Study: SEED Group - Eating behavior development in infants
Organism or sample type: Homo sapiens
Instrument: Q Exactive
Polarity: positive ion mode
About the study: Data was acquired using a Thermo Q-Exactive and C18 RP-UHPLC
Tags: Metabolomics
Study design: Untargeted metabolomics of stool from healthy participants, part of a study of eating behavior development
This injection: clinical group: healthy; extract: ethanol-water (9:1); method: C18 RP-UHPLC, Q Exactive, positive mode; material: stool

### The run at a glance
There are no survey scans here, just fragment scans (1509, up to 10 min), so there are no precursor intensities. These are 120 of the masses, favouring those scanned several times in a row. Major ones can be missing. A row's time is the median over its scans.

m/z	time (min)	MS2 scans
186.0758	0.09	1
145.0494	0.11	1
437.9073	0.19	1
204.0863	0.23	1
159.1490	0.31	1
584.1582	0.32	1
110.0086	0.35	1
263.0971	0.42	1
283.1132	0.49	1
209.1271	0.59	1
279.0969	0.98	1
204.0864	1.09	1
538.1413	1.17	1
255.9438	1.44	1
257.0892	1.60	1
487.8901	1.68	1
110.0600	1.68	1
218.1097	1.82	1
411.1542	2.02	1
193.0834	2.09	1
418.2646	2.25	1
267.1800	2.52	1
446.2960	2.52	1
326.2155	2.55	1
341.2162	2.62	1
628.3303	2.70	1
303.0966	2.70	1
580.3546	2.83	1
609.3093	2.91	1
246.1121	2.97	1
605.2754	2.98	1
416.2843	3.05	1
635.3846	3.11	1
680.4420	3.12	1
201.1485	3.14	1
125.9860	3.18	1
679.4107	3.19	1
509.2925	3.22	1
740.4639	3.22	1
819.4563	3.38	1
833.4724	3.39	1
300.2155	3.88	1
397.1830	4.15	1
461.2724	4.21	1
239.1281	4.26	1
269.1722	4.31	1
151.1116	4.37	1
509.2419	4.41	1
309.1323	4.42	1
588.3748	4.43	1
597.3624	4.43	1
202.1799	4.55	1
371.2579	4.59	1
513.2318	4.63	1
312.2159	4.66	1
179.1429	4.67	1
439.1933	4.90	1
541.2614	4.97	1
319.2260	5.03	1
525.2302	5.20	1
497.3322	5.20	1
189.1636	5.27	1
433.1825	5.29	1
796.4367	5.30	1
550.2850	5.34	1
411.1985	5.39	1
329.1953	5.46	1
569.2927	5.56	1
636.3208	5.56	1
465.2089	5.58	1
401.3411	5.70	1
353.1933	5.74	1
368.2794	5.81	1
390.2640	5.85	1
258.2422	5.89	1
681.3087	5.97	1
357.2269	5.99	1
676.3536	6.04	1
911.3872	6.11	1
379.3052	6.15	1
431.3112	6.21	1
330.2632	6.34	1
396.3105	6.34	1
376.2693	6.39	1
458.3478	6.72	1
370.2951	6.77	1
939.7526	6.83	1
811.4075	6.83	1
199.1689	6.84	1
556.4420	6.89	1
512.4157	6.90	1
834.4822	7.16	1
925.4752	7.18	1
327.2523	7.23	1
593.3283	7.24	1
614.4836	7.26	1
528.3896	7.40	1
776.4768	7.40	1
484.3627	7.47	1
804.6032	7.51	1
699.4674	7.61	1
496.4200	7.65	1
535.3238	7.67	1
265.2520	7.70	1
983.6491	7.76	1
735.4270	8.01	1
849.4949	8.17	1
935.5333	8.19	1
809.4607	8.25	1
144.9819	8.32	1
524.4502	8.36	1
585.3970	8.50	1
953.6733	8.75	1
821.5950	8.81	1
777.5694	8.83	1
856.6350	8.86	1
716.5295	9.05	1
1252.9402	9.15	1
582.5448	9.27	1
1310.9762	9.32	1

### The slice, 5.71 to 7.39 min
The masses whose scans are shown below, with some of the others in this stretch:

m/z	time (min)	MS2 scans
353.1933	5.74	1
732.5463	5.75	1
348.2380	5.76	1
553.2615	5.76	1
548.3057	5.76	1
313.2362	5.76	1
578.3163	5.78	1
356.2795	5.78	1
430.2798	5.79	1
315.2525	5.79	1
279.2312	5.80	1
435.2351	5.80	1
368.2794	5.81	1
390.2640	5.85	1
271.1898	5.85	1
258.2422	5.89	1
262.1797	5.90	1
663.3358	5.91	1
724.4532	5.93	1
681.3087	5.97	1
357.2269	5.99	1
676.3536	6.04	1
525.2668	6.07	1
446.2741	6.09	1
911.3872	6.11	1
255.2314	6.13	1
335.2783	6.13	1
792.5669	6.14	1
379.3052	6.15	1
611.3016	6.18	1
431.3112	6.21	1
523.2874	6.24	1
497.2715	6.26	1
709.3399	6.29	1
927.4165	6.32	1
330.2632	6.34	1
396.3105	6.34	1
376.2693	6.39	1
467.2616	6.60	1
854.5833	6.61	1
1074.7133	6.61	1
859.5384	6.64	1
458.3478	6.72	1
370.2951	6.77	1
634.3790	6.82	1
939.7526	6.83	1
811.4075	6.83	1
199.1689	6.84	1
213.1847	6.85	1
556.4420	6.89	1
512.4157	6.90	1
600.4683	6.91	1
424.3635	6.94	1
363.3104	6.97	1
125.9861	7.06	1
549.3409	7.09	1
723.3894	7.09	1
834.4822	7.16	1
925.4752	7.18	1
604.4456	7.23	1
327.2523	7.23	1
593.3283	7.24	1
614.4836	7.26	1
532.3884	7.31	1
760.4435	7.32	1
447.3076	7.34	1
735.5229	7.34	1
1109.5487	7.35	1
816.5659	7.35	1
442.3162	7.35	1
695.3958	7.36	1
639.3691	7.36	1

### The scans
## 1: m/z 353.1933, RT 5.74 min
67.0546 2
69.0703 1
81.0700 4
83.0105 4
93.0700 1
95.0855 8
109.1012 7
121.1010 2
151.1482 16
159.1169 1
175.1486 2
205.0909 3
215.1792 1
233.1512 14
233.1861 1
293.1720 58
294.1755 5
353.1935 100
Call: C17H30NaO6+; most likely C17H30O6 as [M+Na]+. No structure assigned. Estimated probability 0.99.
Fragment ions: m/z 81.0700 C6H9+; m/z 83.0105 C2H4NaO2+; m/z 95.0855 C7H11+; m/z 109.1012 C8H13+; m/z 151.1482 C11H19+; m/z 233.1512 C13H22NaO2+; m/z 293.1720 C15H26NaO4+ (C2H4O2 lost); m/z 353.1935 C17H30NaO6+ precursor

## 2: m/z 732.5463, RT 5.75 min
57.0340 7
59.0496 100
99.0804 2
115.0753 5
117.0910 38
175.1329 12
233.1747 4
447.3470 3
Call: C36H74O13, seen as [M+NH4]+; assigned to PPG (12), CC(O)COC(C)COC(C)COC(C)COC(C)COC(C)COC(C)COC(C)COC(C)COC(C)COC(C)COC(C)CO. Estimated probability 0.95. Class: Organooxygen compounds.
Fragment ions: m/z 57.0340 C3H5O+; m/z 59.0496 C3H7O+; m/z 115.0753 C6H11O2+; m/z 117.0910 C6H13O2+; m/z 175.1329 C9H19O3+
Possible structures for C36H74O13 [M+NH4]+ (probability): PPG (12), CC(O)COC(C)COC(C)COC(C)COC(C)COC(C)COC(C)COC(C)COC(C)COC(C)COC(C)COC(C)CO (0.95); none of these (0.05)

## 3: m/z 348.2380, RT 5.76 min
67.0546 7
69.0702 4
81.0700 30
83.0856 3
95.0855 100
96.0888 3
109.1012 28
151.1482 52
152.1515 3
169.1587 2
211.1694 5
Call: Appears at about the same time as scan 1, and together they fit one molecule, C17H30O6, as [M+Na]+ there and [M+NH4]+ here. That would make the ion C17H34NO6+.
Fragment ions: m/z 67.0546 C5H7+; m/z 81.0700 C6H9+; m/z 95.0855 C7H11+; m/z 109.1012 C8H13+; m/z 151.1482 C11H19+; m/z 211.1694 C13H23O2+

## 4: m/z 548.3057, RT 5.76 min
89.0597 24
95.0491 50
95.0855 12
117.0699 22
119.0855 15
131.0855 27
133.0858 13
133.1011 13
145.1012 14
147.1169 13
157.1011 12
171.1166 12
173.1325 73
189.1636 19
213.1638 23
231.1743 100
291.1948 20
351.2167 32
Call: C26H46NO11+; most likely C26H42O11 as [M+NH4]+. No structure assigned. Estimated probability 0.98.
Fragment ions: m/z 89.0597 C4H9O2+; m/z 95.0491 C6H7O+; m/z 95.0855 C7H11+; m/z 117.0699 C9H9+; m/z 119.0855 C9H11+; m/z 131.0855 C10H11+; m/z 145.1012 C11H13+; m/z 147.1169 C11H15+; m/z 157.1011 C12H13+; m/z 171.1166 C13H15+; m/z 173.1325 C13H17+; m/z 189.1636 C14H21+; m/z 213.1638 C16H21+; m/z 231.1743 C16H23O+; m/z 291.1948 C18H27O3+; m/z 351.2167 C20H31O5+

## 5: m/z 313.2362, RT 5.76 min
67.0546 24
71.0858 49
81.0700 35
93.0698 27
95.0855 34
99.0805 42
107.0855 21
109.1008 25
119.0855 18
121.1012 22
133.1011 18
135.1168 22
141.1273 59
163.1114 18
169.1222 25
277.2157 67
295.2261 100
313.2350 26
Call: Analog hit: FA 18:2;O | [M+H]+ | delta +15.9949 | +O. 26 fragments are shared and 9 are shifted. So [M+H]+ of C18H32O4. The formula is firmer than the structure.
Fragment ions: m/z 67.0546 C5H7+; m/z 71.0858 C5H11+; m/z 81.0700 C6H9+; m/z 93.0698 C7H9+; m/z 95.0855 C7H11+; m/z 99.0805 C6H11O+; m/z 107.0855 C8H11+; m/z 109.1008 C8H13+; m/z 119.0855 C9H11+; m/z 135.1168 C10H15+; m/z 163.1114 C11H15O+; m/z 169.1222 C10H17O2+; m/z 277.2157 C18H29O2+ (2 H2O lost); m/z 295.2261 C18H31O3+ (H2O lost); m/z 313.2350 C18H33O4+ precursor

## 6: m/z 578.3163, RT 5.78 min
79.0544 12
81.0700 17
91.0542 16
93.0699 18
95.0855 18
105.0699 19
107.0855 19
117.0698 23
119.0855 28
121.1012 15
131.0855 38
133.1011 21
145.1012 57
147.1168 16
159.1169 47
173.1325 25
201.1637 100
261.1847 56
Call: C27H48NO12+; most likely C27H44O12 as [M+NH4]+. No structure assigned. Estimated probability 0.90.
Fragment ions: m/z 79.0544 C6H7+; m/z 81.0700 C6H9+; m/z 91.0542 C7H7+; m/z 93.0699 C7H9+; m/z 95.0855 C7H11+; m/z 105.0699 C8H9+; m/z 107.0855 C8H11+; m/z 117.0698 C9H9+; m/z 119.0855 C9H11+; m/z 131.0855 C10H11+; m/z 145.1012 C11H13+; m/z 147.1168 C11H15+; m/z 159.1169 C12H15+; m/z 173.1325 C13H17+; m/z 201.1637 C15H21+; m/z 261.1847 C17H25O2+

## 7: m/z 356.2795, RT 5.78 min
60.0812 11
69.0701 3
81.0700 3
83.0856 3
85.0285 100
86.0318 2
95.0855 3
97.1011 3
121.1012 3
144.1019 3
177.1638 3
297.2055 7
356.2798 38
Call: acylcarnitine; CAR 13:1; C20H37NO4; [M+H]+.
Fragment ions: m/z 60.0812 C3H10N+; m/z 85.0285 C4H5O2+; m/z 297.2055 C17H29O4+ (C3H9N lost); m/z 356.2798 C20H38NO4+ precursor

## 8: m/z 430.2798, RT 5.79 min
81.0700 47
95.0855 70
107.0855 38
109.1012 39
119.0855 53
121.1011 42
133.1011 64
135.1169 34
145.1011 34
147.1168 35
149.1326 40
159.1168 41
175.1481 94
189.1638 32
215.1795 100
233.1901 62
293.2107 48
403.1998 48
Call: C22H40NO7+; most likely C22H36O7 as [M+NH4]+. No structure assigned. Estimated probability 0.97.
Fragment ions: m/z 81.0700 C6H9+; m/z 95.0855 C7H11+; m/z 107.0855 C8H11+; m/z 109.1012 C8H13+; m/z 119.0855 C9H11+; m/z 135.1169 C10H15+; m/z 145.1011 C11H13+; m/z 147.1168 C11H15+; m/z 149.1326 C11H17+; m/z 159.1168 C12H15+; m/z 175.1481 C13H19+; m/z 189.1638 C14H21+; m/z 215.1795 C16H23+; m/z 233.1901 C16H25O+; m/z 293.2107 C18H29O3+

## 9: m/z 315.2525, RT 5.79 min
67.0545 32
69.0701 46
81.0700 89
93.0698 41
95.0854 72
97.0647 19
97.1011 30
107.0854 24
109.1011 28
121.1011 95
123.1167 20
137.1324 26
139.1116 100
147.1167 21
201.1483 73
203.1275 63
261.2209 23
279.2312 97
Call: Tentatively the lipid FA 18:1;O2 (C18H34O4, [M+H]+). Estimated probability 0.55.
Fragment ions: m/z 67.0545 C5H7+; m/z 69.0701 C5H9+; m/z 81.0700 C6H9+; m/z 93.0698 C7H9+; m/z 95.0854 C7H11+; m/z 97.0647 C6H9O+; m/z 97.1011 C7H13+; m/z 107.0854 C8H11+; m/z 109.1011 C8H13+; m/z 123.1167 C9H15+; m/z 137.1324 C10H17+; m/z 139.1116 C9H15O+; m/z 147.1167 C11H15+; m/z 201.1483 C11H21O3+; m/z 203.1275 C10H19O4+; m/z 261.2209 C18H29O+ (3 H2O lost); m/z 279.2312 C18H31O2+ (2 H2O lost)

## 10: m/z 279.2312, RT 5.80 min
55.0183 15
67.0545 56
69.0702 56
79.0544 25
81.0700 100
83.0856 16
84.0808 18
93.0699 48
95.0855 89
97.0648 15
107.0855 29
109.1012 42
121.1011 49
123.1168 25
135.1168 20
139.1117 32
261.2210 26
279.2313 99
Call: Comes out with scan 9, and the two masses fit one molecule, C18H34O4, as [M+H]+ there and [M+H-2H2O]+ here. The ion is then C18H31O2+.
Fragment ions: m/z 55.0183 C3H3O+; m/z 67.0545 C5H7+; m/z 69.0702 C5H9+; m/z 79.0544 C6H7+; m/z 81.0700 C6H9+; m/z 83.0856 C6H11+; m/z 93.0699 C7H9+; m/z 95.0855 C7H11+; m/z 97.0648 C6H9O+; m/z 107.0855 C8H11+; m/z 109.1012 C8H13+; m/z 123.1168 C9H15+; m/z 135.1168 C10H15+; m/z 139.1117 C9H15O+; m/z 261.2210 C18H29O+ (H2O lost); m/z 279.2313 C18H31O2+ precursor

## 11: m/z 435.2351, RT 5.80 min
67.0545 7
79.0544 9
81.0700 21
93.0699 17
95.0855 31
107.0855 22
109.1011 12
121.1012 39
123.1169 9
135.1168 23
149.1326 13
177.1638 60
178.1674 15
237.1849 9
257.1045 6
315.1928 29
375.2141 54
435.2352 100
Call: Elutes with scan 8, and the two masses fit one molecule, C22H36O7, as [M+NH4]+ there and [M+Na]+ here. So this ion is probably C22H36NaO7+.
Fragment ions: m/z 67.0545 C5H7+; m/z 79.0544 C6H7+; m/z 81.0700 C6H9+; m/z 93.0699 C7H9+; m/z 95.0855 C7H11+; m/z 107.0855 C8H11+; m/z 109.1011 C8H13+; m/z 123.1169 C9H15+; m/z 135.1168 C10H15+; m/z 149.1326 C11H17+; m/z 177.1638 C13H21+; m/z 237.1849 C15H25O2+; m/z 315.1928 C18H28NaO3+; m/z 375.2141 C20H32NaO5+ (C2H4O2 lost); m/z 435.2352 C22H36NaO7+ precursor

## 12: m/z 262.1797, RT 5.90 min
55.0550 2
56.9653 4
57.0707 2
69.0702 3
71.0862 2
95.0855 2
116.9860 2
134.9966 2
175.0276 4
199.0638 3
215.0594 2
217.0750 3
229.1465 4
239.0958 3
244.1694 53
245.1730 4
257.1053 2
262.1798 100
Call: Ion formula C16H24NO2+; adduct and structure open. This scan alone may not settle the call. Estimated probability 0.91.
Fragment ions: m/z 69.0702 C5H9+; m/z 95.0855 C7H11+; m/z 244.1694 C16H22NO+ (H2O lost); m/z 262.1798 C16H24NO2+ precursor

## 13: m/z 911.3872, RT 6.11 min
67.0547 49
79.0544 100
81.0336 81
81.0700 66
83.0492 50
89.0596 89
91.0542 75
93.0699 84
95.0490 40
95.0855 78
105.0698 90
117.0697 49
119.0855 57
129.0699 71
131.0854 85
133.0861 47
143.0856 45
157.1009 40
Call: Low-mass fragments fit 157.1009 C12H13+, 143.0856 C11H11+, 131.0854 C10H11+, 129.0699 C10H9+, 119.0855 C9H11+, 117.0697 C9H9+, 105.0698 C8H9+, 95.0855 C7H11+, 93.0699 C7H9+, 91.0542 C7H7+, 89.0596 C4H9O2+, 83.0492 C5H7O+, 81.0700 C6H9+, 81.0336 C5H5O+, 79.0544 C6H7+, 67.0547 C5H7+. No confident formula. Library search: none.

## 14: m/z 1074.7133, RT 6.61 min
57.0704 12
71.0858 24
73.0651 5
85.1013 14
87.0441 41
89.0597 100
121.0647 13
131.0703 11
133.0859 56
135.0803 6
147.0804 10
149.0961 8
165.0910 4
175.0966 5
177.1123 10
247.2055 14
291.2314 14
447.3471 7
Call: Low-mass fragments fit 149.0961 C10H13O+, 131.0703 C6H11O3+, 121.0647 C8H9O+, 89.0597 C4H9O2+, 87.0441 C4H7O2+, 85.1013 C6H13+, 73.0651 C4H9O+, 71.0858 C5H11+, 57.0704 C4H9+. No confident formula. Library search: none.

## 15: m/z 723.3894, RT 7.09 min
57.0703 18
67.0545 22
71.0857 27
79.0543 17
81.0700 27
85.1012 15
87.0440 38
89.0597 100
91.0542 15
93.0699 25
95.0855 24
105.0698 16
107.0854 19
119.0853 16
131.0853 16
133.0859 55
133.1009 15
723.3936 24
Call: Low-mass fragments fit 131.0853 C10H11+, 119.0853 C9H11+, 107.0854 C8H11+, 105.0698 C8H9+, 95.0855 C7H11+, 93.0699 C7H9+, 91.0542 C7H7+, 89.0597 C4H9O2+, 87.0440 C4H7O2+, 85.1012 C6H13+, 81.0700 C6H9+, 79.0543 C6H7+, 71.0857 C5H11+, 67.0545 C5H7+, 57.0703 C4H9+. No confident formula. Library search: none.

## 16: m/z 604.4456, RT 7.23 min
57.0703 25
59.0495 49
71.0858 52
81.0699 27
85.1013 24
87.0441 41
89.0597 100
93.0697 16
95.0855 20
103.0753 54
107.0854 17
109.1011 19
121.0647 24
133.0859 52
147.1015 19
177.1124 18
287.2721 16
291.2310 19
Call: Low-mass fragments fit 147.1015 C7H15O3+, 121.0647 C8H9O+, 109.1011 C8H13+, 107.0854 C8H11+, 103.0753 C5H11O2+, 95.0855 C7H11+, 93.0697 C7H9+, 89.0597 C4H9O2+, 87.0441 C4H7O2+, 85.1013 C6H13+, 81.0699 C6H9+, 71.0858 C5H11+, 59.0495 C3H7O+, 57.0703 C4H9+. No confident formula. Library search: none.

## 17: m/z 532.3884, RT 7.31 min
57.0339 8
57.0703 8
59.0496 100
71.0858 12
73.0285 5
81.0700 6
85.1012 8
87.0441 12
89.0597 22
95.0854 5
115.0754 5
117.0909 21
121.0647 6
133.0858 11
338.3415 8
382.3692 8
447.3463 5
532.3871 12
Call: Low-mass fragments fit 121.0647 C8H9O+, 117.0909 C6H13O2+, 115.0754 C6H11O2+, 89.0597 C4H9O2+, 87.0441 C4H7O2+, 85.1012 C6H13+, 81.0700 C6H9+, 71.0858 C5H11+, 59.0496 C3H7O+, 57.0703 C4H9+, 57.0339 C3H5O+. No confident formula. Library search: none.

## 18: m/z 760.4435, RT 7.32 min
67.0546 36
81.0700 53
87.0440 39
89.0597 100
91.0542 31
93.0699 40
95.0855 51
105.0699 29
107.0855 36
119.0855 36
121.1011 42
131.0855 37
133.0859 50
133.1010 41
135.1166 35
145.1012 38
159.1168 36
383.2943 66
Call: Low-mass fragments fit 159.1168 C12H15+, 145.1012 C11H13+, 135.1166 C10H15+, 131.0855 C10H11+, 119.0855 C9H11+, 107.0855 C8H11+, 105.0699 C8H9+, 95.0855 C7H11+, 93.0699 C7H9+, 91.0542 C7H7+, 89.0597 C4H9O2+, 87.0440 C4H7O2+, 81.0700 C6H9+, 67.0546 C5H7+. No confident formula. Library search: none.

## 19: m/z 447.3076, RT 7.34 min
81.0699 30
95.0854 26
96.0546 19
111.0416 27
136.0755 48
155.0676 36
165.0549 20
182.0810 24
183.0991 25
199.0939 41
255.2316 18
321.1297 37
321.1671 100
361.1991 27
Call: C25H44NaO5+; most likely C25H44O5 as [M+Na]+. No structure assigned. Another ion of the same compound would help confirm this. Estimated probability 0.86.
Fragment ions: m/z 81.0699 C6H9+; m/z 95.0854 C7H11+; m/z 111.0416 C4H8NaO2+; m/z 155.0676 C6H12NaO3+; m/z 165.0549 C9H9O3+; m/z 183.0991 C8H16NaO3+; m/z 199.0939 C8H16NaO4+; m/z 255.2316 C16H31O2+; m/z 321.1671 C16H26NaO5+; m/z 361.1991 C19H30NaO5+ (C6H14 lost)

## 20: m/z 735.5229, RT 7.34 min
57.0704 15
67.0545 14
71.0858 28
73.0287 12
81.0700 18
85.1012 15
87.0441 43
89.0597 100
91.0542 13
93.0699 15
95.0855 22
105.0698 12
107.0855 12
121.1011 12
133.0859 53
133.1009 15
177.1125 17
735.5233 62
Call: Best ion formula, uncertain: C37H76NaO12+. Another ion of the same compound would help confirm this. Estimated probability 0.70.
Fragment ions: m/z 57.0704 C4H9+; m/z 67.0545 C5H7+; m/z 71.0858 C5H11+; m/z 73.0287 C3H5O2+; m/z 81.0700 C6H9+; m/z 85.1012 C6H13+; m/z 87.0441 C4H7O2+; m/z 89.0597 C4H9O2+; m/z 91.0542 C7H7+; m/z 93.0699 C7H9+; m/z 95.0855 C7H11+; m/z 105.0698 C8H9+; m/z 107.0855 C8H11+; m/z 177.1125 C8H17O4+; m/z 735.5233 C37H76NaO12+ precursor

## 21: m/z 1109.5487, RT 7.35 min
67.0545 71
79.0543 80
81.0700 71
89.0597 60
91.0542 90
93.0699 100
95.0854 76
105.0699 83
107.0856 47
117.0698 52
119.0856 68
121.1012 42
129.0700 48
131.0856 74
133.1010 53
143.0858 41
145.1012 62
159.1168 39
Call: Low-mass fragments fit 159.1168 C12H15+, 145.1012 C11H13+, 143.0858 C11H11+, 131.0856 C10H11+, 129.0700 C10H9+, 119.0856 C9H11+, 117.0698 C9H9+, 107.0856 C8H11+, 105.0699 C8H9+, 95.0854 C7H11+, 93.0699 C7H9+, 91.0542 C7H7+, 89.0597 C4H9O2+, 81.0700 C6H9+, 79.0543 C6H7+, 67.0545 C5H7+. No confident formula. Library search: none.

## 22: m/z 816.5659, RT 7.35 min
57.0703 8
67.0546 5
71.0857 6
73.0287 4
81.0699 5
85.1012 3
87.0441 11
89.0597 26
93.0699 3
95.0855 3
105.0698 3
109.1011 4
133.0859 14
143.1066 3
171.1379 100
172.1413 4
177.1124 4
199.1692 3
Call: Tentatively CCCCCCCC(=O)OCCOCCOCCOCCOCCOCCOCCOCCOCCOCCOCCOCCOC(=O)CCCCCCC or a related isomer (C40H78O15, [M+NH4]+). Estimated probability 0.52.
Fragment ions: m/z 57.0703 C4H9+; m/z 67.0546 C5H7+; m/z 71.0857 C5H11+; m/z 73.0287 C3H5O2+; m/z 81.0699 C6H9+; m/z 87.0441 C4H7O2+; m/z 89.0597 C4H9O2+; m/z 109.1011 C8H13+; m/z 171.1379 C10H19O2+; m/z 177.1124 C8H17O4+
Possible structures for C40H78O15 [M+NH4]+ (probability): CCCCCCCC(=O)OCCOCCOCCOCCOCCOCCOCCOCCOCCOCCOCCOCCOC(=O)CCCCCCC (0.43); CCCCCCCCCC(=O)OCCOCCOCCOCCOCCOCCOCCOCCOCCOCCOCCOCCOC(=O)CCCCC (0.12); CCCCC(CC)C(=O)OCCOCCOCCOCCOCCOCCOCCOCCOCCOCCOCCOCCOC(=O)C(CC)CCCC (0.11); CCCCCCCC(=O)OCCOCCOCCOCCOCCOCCOCCOCCOCCOCCOCCOCCOC(=O)C(CC)CCCC (0.09); none of these (0.25)

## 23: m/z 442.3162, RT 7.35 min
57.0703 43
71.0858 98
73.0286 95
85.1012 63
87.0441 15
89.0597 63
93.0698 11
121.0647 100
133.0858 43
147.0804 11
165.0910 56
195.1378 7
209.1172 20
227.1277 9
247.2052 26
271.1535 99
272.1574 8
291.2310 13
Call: C24H44NO6+; most likely C24H40O6 as [M+NH4]+. No structure assigned. Estimated probability 0.89.
Fragment ions: m/z 57.0703 C4H9+; m/z 71.0858 C5H11+; m/z 73.0286 C3H5O2+; m/z 85.1012 C6H13+; m/z 87.0441 C4H7O2+; m/z 93.0698 C7H9+; m/z 121.0647 C8H9O+; m/z 147.0804 C10H11O+; m/z 165.0910 C10H13O2+; m/z 195.1378 C12H19O2+; m/z 209.1172 C12H17O3+; m/z 227.1277 C12H19O4+; m/z 247.2052 C17H27O+; m/z 271.1535 C14H23O5+; m/z 291.2310 C19H31O2+

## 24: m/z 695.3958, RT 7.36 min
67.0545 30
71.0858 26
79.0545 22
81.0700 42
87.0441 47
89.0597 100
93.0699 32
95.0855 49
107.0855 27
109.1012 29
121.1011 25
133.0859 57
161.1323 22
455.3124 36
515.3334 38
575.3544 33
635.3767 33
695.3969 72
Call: Losses from the precursor: C2H4O2 to 635.3767, C6H12O6 to 515.3334. Low-mass fragments fit 161.1323 C12H17+, 109.1012 C8H13+, 107.0855 C8H11+, 95.0855 C7H11+, 93.0699 C7H9+, 89.0597 C4H9O2+, 87.0441 C4H7O2+, 81.0700 C6H9+, 79.0545 C6H7+, 71.0858 C5H11+, 67.0545 C5H7+. Tentative formulas, best first: C32H59N2O14+ 0.26. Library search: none.

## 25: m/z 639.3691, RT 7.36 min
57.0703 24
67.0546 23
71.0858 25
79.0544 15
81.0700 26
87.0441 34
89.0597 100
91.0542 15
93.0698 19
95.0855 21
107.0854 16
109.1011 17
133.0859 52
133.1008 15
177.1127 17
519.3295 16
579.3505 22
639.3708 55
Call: Losses from the precursor: C2H4O2 to 579.3505. Low-mass fragments fit 109.1011 C8H13+, 107.0854 C8H11+, 95.0855 C7H11+, 93.0698 C7H9+, 91.0542 C7H7+, 89.0597 C4H9O2+, 87.0441 C4H7O2+, 81.0700 C6H9+, 79.0544 C6H7+, 71.0858 C5H11+, 67.0546 C5H7+, 57.0703 C4H9+. Tentative formulas, best first: C29H55N2O13+ 0.13. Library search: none.

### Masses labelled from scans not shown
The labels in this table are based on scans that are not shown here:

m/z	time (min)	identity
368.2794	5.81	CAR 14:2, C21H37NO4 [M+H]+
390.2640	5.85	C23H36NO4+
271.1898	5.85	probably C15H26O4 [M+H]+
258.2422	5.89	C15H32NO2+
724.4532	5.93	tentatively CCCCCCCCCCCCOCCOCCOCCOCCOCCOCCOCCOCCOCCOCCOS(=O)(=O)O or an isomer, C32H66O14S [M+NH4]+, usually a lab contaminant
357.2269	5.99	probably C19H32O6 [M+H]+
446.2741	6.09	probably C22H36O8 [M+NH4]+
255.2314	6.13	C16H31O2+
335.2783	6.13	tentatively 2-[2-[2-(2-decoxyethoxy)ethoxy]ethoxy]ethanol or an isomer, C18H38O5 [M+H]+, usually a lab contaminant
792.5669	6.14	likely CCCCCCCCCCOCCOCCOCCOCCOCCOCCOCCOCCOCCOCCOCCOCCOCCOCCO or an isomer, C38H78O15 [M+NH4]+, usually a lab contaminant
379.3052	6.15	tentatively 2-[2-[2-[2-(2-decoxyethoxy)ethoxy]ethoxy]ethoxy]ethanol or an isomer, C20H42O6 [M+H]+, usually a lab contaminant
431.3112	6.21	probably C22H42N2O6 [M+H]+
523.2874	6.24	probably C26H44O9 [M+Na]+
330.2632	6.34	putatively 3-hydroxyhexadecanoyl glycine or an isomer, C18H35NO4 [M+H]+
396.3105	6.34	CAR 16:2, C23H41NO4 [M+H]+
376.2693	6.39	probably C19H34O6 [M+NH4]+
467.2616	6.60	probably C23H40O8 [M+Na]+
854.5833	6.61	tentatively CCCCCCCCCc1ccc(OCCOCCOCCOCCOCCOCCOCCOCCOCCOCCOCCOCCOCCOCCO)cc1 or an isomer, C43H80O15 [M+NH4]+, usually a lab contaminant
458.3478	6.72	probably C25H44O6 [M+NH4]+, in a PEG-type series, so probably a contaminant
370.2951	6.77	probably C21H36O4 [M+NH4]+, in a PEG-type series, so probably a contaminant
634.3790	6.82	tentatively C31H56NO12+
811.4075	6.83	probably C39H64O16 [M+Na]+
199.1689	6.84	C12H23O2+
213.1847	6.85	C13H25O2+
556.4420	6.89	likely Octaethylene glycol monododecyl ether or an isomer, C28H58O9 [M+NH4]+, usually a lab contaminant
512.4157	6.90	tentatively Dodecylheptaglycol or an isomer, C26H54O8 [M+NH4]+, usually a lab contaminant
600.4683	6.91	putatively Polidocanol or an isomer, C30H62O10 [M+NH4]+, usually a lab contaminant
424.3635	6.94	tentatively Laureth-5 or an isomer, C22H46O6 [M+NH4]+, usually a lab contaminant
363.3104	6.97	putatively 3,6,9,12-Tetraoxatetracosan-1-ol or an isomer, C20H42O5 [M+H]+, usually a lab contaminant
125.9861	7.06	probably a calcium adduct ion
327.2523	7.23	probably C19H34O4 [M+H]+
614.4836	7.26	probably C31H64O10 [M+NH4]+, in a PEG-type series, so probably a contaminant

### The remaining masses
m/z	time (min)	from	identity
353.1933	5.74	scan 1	probably C17H30O6 [M+Na]+
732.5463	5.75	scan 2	PPG (12), C36H74O13 [M+NH4]+, usually a lab contaminant
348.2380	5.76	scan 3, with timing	probably [M+NH4]+ of the molecule that gives 353.1933 (C17H30O6)
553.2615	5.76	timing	probably [M+Na]+ of the molecule that gives 548.3057 (C26H42O11)
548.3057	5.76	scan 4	probably C26H42O11 [M+NH4]+
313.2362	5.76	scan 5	probably C18H32O4 [M+H]+
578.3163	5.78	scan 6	probably C27H44O12 [M+NH4]+
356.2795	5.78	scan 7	CAR 13:1, C20H37NO4 [M+H]+
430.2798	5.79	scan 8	probably C22H36O7 [M+NH4]+
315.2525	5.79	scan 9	tentatively FA 18:1;O2, C18H34O4 [M+H]+
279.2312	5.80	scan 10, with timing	probably [M+H-2H2O]+ of the molecule that gives 315.2525 (tentatively FA 18:1;O2)
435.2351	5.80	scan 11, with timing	probably [M+Na]+ of the molecule that gives 430.2798 (C22H36O7)
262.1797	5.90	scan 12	probably C16H24NO2+
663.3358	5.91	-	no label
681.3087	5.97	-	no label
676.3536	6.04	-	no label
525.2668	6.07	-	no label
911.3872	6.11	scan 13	no label
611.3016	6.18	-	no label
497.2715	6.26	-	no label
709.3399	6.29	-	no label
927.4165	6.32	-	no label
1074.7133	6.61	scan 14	no label
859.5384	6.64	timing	probably [M+Na]+ of the molecule that gives 854.5833 (C43H80O15), usually a lab contaminant
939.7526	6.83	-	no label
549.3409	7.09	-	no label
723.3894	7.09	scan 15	no label
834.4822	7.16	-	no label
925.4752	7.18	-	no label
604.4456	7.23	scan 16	no label
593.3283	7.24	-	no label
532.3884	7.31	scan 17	no label
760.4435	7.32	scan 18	no label
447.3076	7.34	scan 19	probably C25H44O5 [M+Na]+
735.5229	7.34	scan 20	tentatively C37H76NaO12+
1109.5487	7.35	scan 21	no label
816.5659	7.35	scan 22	tentatively CCCCCCCC(=O)OCCOCCOCCOCCOCCOCCOCCOCCOCCOCCOCCOCCOC(=O)CCCCCCC or an isomer, C40H78O15 [M+NH4]+, usually a lab contaminant
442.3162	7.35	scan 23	probably C24H40O6 [M+NH4]+
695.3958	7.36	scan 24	no label
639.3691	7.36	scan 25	no label

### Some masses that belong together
- At 5.74 min, 2 masses probably come from one molecule, C17H30O6: 353.1933 [M+Na]+ and 348.2380 [M+NH4]+.
- At 5.76 min, 2 masses probably come from one molecule, C26H42O11: 548.3057 [M+NH4]+ and 553.2615 [M+Na]+.
- At 5.79 min, 2 masses probably come from one molecule, C22H36O7: 430.2798 [M+NH4]+ and 435.2351 [M+Na]+.
- At 5.79 min, 2 masses probably come from one molecule, tentatively FA 18:1;O2 (C18H34O4): 315.2525 [M+H]+ and 279.2312 [M+H-2H2O]+.
- At 6.61 min, 2 masses probably come from one molecule, tentatively CCCCCCCCCc1ccc(OCCOCCOCCOCCOCCOCCOCCOCCOCCOCCOCCOCCOCCOCCO)cc1 or an isomer (C43H80O15), usually a lab contaminant: 854.5833 [M+NH4]+ and 859.5384 [M+Na]+.